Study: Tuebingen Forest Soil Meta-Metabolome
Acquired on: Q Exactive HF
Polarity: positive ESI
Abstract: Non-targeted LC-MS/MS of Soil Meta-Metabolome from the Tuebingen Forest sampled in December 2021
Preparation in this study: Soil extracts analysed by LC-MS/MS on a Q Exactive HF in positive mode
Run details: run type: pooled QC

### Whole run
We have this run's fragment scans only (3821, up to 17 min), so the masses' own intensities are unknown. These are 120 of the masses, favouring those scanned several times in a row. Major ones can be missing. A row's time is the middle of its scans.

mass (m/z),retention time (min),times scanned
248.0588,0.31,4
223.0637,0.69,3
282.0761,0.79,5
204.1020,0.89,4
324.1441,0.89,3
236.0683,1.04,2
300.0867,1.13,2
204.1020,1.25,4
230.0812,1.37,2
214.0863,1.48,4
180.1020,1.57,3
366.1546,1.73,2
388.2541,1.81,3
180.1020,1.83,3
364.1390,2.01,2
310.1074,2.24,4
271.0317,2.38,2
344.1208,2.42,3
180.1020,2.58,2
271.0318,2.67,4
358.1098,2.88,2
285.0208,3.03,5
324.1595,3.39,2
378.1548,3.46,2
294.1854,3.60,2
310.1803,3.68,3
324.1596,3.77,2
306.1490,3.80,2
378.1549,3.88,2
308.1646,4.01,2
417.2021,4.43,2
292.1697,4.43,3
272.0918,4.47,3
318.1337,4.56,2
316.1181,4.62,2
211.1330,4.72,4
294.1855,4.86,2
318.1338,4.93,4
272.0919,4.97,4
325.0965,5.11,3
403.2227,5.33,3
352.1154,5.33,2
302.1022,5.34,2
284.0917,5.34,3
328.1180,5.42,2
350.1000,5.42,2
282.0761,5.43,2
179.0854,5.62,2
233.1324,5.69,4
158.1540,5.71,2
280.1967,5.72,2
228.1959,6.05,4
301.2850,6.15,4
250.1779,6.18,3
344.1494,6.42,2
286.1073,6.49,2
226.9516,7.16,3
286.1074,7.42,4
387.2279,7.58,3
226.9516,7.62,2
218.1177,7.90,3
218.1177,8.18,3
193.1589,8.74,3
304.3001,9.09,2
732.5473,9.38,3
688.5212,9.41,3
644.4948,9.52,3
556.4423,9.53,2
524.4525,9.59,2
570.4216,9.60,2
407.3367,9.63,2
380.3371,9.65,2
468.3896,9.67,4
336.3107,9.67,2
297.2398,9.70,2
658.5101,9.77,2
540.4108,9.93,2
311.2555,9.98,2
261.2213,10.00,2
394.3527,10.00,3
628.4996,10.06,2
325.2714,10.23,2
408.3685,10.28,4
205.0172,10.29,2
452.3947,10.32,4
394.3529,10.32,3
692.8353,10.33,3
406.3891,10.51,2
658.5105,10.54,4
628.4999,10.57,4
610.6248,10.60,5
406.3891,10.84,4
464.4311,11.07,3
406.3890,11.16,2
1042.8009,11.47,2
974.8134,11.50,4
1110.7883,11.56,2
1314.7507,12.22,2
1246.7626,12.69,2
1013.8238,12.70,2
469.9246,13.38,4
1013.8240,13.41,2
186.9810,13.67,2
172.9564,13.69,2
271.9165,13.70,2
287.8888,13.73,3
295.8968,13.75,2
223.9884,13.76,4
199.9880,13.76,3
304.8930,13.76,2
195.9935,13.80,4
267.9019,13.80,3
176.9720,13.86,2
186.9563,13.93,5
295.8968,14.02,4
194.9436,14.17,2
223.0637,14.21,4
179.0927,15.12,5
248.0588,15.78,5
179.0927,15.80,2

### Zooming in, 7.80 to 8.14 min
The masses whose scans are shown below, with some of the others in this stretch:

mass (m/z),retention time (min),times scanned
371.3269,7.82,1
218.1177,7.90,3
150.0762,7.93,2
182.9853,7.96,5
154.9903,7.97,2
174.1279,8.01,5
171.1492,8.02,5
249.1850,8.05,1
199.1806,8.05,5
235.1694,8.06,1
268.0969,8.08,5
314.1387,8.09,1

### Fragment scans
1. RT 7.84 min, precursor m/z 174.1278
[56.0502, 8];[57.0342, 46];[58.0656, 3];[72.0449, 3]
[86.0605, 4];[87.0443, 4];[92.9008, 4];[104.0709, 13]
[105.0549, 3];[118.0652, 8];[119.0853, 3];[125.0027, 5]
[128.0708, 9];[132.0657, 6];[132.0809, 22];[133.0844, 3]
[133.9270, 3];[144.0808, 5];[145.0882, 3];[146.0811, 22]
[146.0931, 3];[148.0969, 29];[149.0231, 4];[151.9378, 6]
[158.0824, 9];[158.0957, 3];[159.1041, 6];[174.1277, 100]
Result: Tentative composition C12H16N+.

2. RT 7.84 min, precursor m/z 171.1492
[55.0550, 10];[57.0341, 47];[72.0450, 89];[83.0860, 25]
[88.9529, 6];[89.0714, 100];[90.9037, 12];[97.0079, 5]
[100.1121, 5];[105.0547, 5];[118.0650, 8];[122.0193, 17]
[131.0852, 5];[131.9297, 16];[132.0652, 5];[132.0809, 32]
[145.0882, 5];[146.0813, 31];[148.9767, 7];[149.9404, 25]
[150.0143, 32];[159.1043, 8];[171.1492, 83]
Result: C9H19N2O+; most likely C9H18N2O as [M+H]+. No structure assigned. Confidence 0.71.
Peak assignments: 55.0550 C4H7+ | 57.0341 C3H5O+ | 72.0450 C3H6NO+ (C6H13N lost) | 83.0860 C6H11+ (C3H8N2O lost) | 89.0714 C3H9N2O+ (C6H10 lost) | 100.1121 C6H14N+ (C3H5NO lost) | 171.1492 precursor

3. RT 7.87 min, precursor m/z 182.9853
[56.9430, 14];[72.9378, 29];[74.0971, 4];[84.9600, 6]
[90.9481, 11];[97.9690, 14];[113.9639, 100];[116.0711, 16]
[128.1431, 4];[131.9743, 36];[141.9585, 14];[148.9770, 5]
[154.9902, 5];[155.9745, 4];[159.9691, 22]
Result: Reads as inorganic or metal-containing ion. Confidence 0.80.

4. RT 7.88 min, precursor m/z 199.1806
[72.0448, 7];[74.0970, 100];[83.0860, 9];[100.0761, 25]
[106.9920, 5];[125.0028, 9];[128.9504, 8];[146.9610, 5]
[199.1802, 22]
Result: C11H23N2O+; most likely C11H22N2O as [M+H]+. No structure assigned. Confidence 0.97. Class: Organic carbonic acids and derivatives.
Peak assignments: 72.0448 C3H6NO+ | 74.0970 C4H12N+ | 83.0860 C6H11+ | 100.0761 C5H10NO+ (C6H13N lost) | 199.1802 precursor
Chance of each structure for C11H22N2O [M+H]+: 3-cyclohexyl-1,1-diethylurea, CCN(CC)C(=O)NC1CCCCC1 0.45 | other 0.55

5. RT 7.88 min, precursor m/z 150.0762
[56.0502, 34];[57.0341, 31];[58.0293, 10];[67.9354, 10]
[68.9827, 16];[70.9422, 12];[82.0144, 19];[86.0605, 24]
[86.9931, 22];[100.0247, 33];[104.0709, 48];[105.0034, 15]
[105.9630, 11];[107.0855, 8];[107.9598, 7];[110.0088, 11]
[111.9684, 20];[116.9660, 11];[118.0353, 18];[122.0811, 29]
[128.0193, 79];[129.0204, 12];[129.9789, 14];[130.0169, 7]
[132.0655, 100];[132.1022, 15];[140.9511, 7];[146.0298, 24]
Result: C5H12NO4+; most likely C5H11NO4 as [M+H]+. No structure assigned. Much of the strong signal is not assigned to this ion.

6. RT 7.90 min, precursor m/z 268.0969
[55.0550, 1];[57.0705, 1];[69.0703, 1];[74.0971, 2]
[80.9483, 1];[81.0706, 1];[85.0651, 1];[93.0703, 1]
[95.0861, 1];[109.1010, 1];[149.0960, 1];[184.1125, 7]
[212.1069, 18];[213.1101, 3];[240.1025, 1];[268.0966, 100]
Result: Composition C16H14NO3+; not identified further. Confidence 0.99. Class: Coumarins and derivatives.
Peak assignments: 55.0550 C4H7+ | 81.0706 C6H9+ | 93.0703 C7H9+ | 184.1125 C13H14N+ (C3O3 lost) | 212.1069 C14H14NO+ (C2O2 lost) | 240.1025 C15H14NO2+ (CO lost) | 268.0966 precursor

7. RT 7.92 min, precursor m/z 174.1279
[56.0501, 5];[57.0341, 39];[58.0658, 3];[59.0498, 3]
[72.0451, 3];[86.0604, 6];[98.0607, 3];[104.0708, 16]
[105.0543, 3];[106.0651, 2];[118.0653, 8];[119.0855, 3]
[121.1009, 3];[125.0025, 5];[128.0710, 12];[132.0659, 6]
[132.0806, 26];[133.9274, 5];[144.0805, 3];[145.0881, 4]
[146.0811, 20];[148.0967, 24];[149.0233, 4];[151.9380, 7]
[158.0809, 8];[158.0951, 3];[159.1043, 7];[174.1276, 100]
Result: Tentative composition C12H16N+.

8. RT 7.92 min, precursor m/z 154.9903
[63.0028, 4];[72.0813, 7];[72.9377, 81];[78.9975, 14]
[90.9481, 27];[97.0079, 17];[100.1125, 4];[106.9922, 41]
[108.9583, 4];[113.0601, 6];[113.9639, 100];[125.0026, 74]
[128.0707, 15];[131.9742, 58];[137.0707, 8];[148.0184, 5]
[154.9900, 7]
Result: Probably not a sample metabolite as such: iron adduct ion, FeC4H7N2O+. Confidence 0.90.

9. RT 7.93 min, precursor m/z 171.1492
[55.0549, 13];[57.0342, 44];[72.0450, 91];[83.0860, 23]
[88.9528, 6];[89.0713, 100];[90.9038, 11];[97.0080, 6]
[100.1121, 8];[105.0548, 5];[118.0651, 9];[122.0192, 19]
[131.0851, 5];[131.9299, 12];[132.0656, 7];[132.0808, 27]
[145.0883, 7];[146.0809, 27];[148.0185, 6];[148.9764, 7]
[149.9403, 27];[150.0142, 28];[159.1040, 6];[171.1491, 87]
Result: C9H19N2O+; most likely C9H18N2O as [M+H]+. No structure assigned. Confidence 0.72.
Peak assignments: 55.0549 C4H7+ | 57.0342 C3H5O+ | 72.0450 C3H6NO+ (C6H13N lost) | 83.0860 C6H11+ (C3H8N2O lost) | 89.0713 C3H9N2O+ (C6H10 lost) | 100.1121 C6H14N+ (C3H5NO lost) | 171.1491 precursor

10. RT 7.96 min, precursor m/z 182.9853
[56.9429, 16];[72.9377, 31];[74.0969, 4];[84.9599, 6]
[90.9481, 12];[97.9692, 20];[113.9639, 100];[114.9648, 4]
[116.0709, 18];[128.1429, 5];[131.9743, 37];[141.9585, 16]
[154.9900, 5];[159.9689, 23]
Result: Reads as inorganic or metal-containing ion. Confidence 0.80.

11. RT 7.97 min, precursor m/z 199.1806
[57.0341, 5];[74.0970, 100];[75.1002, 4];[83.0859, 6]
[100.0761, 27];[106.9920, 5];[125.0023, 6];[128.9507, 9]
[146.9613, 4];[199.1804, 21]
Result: C11H23N2O+; most likely C11H22N2O as [M+H]+. No structure assigned. Confidence 0.98. Class: Organic carbonic acids and derivatives.
Peak assignments: 57.0341 C3H5O+ | 74.0970 C4H12N+ | 83.0859 C6H11+ | 100.0761 C5H10NO+ (C6H13N lost) | 199.1804 precursor
Chance of each structure for C11H22N2O [M+H]+: 3-cyclohexyl-1,1-diethylurea, CCN(CC)C(=O)NC1CCCCC1 0.45 | other 0.55

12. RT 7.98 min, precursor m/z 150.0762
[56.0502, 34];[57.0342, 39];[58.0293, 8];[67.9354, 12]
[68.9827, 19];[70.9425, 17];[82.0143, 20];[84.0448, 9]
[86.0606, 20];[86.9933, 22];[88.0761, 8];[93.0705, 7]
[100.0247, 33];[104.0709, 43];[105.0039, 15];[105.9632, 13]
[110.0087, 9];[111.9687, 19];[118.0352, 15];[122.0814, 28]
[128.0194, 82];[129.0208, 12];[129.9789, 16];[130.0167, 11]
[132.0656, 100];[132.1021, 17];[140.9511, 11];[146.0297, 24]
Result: C5H12NO4+; most likely C5H11NO4 as [M+H]+. No structure assigned. Much of the strong signal is not assigned to this ion.

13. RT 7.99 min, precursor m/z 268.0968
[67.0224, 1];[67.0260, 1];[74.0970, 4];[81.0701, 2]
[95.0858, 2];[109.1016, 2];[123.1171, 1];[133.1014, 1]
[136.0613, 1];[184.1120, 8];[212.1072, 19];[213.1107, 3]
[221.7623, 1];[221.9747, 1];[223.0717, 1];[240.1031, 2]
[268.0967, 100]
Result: Composition C16H14NO3+; not identified further. Confidence 0.99. Class: Coumarins and derivatives. May be an in-source fragment.
Peak assignments: 81.0701 C6H9+ | 184.1120 C13H14N+ (C3O3 lost) | 212.1072 C14H14NO+ (C2O2 lost) | 240.1031 C15H14NO2+ (CO lost) | 268.0967 precursor

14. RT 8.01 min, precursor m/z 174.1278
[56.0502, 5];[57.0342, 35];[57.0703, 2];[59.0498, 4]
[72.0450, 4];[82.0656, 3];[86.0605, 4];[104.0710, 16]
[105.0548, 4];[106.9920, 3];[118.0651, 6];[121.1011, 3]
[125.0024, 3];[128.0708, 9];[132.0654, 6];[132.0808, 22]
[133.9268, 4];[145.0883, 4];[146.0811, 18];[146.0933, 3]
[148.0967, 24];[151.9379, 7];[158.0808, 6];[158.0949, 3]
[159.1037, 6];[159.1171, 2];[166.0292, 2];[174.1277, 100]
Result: Tentative composition C12H16N+.

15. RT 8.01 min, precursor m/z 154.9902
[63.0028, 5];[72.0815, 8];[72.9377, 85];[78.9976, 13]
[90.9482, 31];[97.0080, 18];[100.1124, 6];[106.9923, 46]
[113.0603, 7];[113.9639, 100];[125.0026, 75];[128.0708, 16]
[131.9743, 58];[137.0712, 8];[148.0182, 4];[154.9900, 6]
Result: Probably not a sample metabolite as such: iron adduct ion, FeC4H7N2O+. Confidence 0.90.

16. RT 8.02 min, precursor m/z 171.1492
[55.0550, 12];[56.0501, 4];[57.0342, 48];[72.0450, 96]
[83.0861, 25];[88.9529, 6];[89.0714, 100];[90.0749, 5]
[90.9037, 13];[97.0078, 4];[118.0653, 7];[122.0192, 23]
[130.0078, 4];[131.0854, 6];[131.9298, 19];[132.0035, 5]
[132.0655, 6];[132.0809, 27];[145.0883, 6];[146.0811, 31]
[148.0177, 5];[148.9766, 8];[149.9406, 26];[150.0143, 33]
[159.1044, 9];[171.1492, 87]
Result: C9H19N2O+; most likely C9H18N2O as [M+H]+. No structure assigned. Confidence 0.71.
Peak assignments: 55.0550 C4H7+ | 56.0501 C3H6N+ | 57.0342 C3H5O+ | 72.0450 C3H6NO+ (C6H13N lost) | 83.0861 C6H11+ (C3H8N2O lost) | 89.0714 C3H9N2O+ (C6H10 lost) | 171.1492 precursor

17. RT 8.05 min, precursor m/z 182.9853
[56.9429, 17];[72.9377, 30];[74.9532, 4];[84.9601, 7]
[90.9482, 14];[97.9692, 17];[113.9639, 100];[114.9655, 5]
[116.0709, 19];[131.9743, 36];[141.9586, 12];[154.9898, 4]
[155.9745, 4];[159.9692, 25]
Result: Reads as inorganic or metal-containing ion. Confidence 0.80.

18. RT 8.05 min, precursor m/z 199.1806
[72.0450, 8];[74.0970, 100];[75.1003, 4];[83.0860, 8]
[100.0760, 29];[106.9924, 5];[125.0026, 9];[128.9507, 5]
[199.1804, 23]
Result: C11H23N2O+; most likely C11H22N2O as [M+H]+. No structure assigned. Confidence 0.93. Class: Organic carbonic acids and derivatives.
Peak assignments: 72.0450 C3H6NO+ | 74.0970 C4H12N+ | 83.0860 C6H11+ | 100.0760 C5H10NO+ (C6H13N lost) | 199.1804 precursor
Chance of each structure for C11H22N2O [M+H]+: 3-cyclohexyl-1,1-diethylurea, CCN(CC)C(=O)NC1CCCCC1 0.20 | other 0.80

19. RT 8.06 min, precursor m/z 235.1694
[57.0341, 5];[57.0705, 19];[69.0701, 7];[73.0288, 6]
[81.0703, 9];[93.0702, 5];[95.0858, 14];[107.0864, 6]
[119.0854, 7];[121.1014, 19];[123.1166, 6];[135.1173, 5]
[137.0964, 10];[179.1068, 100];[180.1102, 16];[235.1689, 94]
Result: [M+H]+ of C15H22O2, probably 3,5-Ditert-butyl-4-hydroxybenzaldehyde, CC(C)(C)c1cc(C=O)cc(C(C)(C)C)c1O. Confidence 0.78. Class: Prenol lipids.
Peak assignments: 57.0341 C3H5O+ | 57.0705 C4H9+ from *C(C)(C)C | 69.0701 C5H9+ | 73.0288 C3H5O2+ | 81.0703 C6H9+ | 93.0702 C7H9+ | 95.0858 C7H11+ | 107.0864 C8H11+ | 119.0854 C9H11+ | 121.1014 C9H13+ | 123.1166 C9H15+ | 135.1173 C10H15+ | 137.0964 C9H13O+ (C6H10O lost) | 179.1068 C11H15O2+ from *c1cc(C=O)cc(C(C)(C)C)c1O | 235.1689 precursor
Chance of each structure for C15H22O2 [M+H]+: 3,5-Ditert-butyl-4-hydroxybenzaldehyde, CC(C)(C)c1cc(C=O)cc(C(C)(C)C)c1O 0.78 | other 0.22

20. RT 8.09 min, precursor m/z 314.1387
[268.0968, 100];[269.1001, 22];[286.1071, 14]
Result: [M+H]+ of C18H19NO4, probably Coumarin 314, CCOC(=O)c1cc2cc3c4c(c2oc1=O)CCCN4CCC3. Confidence 0.87. Class: Coumarins and derivatives.
Peak assignments: 268.0968 C16H14NO3+ (C2H6O lost) | 286.1071 C16H16NO4+ (C2H4 lost)
Chance of each structure for C18H19NO4 [M+H]+: Coumarin 314, CCOC(=O)c1cc2cc3c4c(c2oc1=O)CCCN4CCC3 0.87 | other 0.13

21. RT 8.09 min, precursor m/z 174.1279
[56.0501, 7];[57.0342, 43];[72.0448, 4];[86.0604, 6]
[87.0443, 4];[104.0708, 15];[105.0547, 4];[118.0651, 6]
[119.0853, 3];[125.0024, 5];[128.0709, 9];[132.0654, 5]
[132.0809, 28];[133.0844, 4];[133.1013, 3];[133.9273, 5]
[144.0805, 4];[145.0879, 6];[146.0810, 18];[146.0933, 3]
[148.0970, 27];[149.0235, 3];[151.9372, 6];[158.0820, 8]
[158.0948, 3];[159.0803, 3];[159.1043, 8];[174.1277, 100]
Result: Tentative composition C12H16N+.

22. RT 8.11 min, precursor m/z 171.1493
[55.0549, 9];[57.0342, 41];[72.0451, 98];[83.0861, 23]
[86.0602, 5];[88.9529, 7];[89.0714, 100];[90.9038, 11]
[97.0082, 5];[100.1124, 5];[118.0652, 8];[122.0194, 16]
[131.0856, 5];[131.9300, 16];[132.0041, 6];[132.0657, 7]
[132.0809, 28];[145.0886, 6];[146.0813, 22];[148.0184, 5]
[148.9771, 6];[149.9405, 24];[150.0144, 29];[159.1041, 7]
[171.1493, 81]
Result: C9H19N2O+; most likely C9H18N2O as [M+H]+. No structure assigned. Confidence 0.71.
Peak assignments: 55.0549 C4H7+ | 57.0342 C3H5O+ | 72.0451 C3H6NO+ (C6H13N lost) | 83.0861 C6H11+ (C3H8N2O lost) | 86.0602 C4H8NO+ (C5H11N lost) | 89.0714 C3H9N2O+ (C6H10 lost) | 100.1124 C6H14N+ (C3H5NO lost) | 171.1493 precursor

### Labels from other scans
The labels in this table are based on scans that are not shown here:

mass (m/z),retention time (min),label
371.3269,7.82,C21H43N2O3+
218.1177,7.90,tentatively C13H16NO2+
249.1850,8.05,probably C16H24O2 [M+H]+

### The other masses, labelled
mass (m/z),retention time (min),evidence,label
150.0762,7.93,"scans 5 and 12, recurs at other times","probably C5H11NO4 [M+H]+ (the spectrum may be mixed) (perhaps background, or a peak's tail)"
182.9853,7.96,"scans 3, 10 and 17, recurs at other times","probably an inorganic or metal-containing ion (perhaps background, or a peak's tail)"
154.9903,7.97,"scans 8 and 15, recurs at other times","probably an iron adduct ion (perhaps background, or a peak's tail)"
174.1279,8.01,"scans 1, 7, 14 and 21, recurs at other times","tentatively C12H16N+ (perhaps background, or a peak's tail)"
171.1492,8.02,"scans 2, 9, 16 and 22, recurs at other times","probably C9H18N2O [M+H]+ (perhaps background, or a peak's tail)"
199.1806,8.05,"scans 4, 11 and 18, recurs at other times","probably C11H22N2O [M+H]+ (perhaps background, or a peak's tail)"
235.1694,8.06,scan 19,"likely 3,5-Ditert-butyl-4-hydroxybenzaldehyde, C15H22O2 [M+H]+, usually a lab contaminant"
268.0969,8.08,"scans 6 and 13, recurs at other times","C16H14NO3+ (perhaps background, or a peak's tail)"
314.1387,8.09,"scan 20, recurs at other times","likely Coumarin 314, C18H19NO4 [M+H]+, usually a lab contaminant (perhaps background, or a peak's tail)"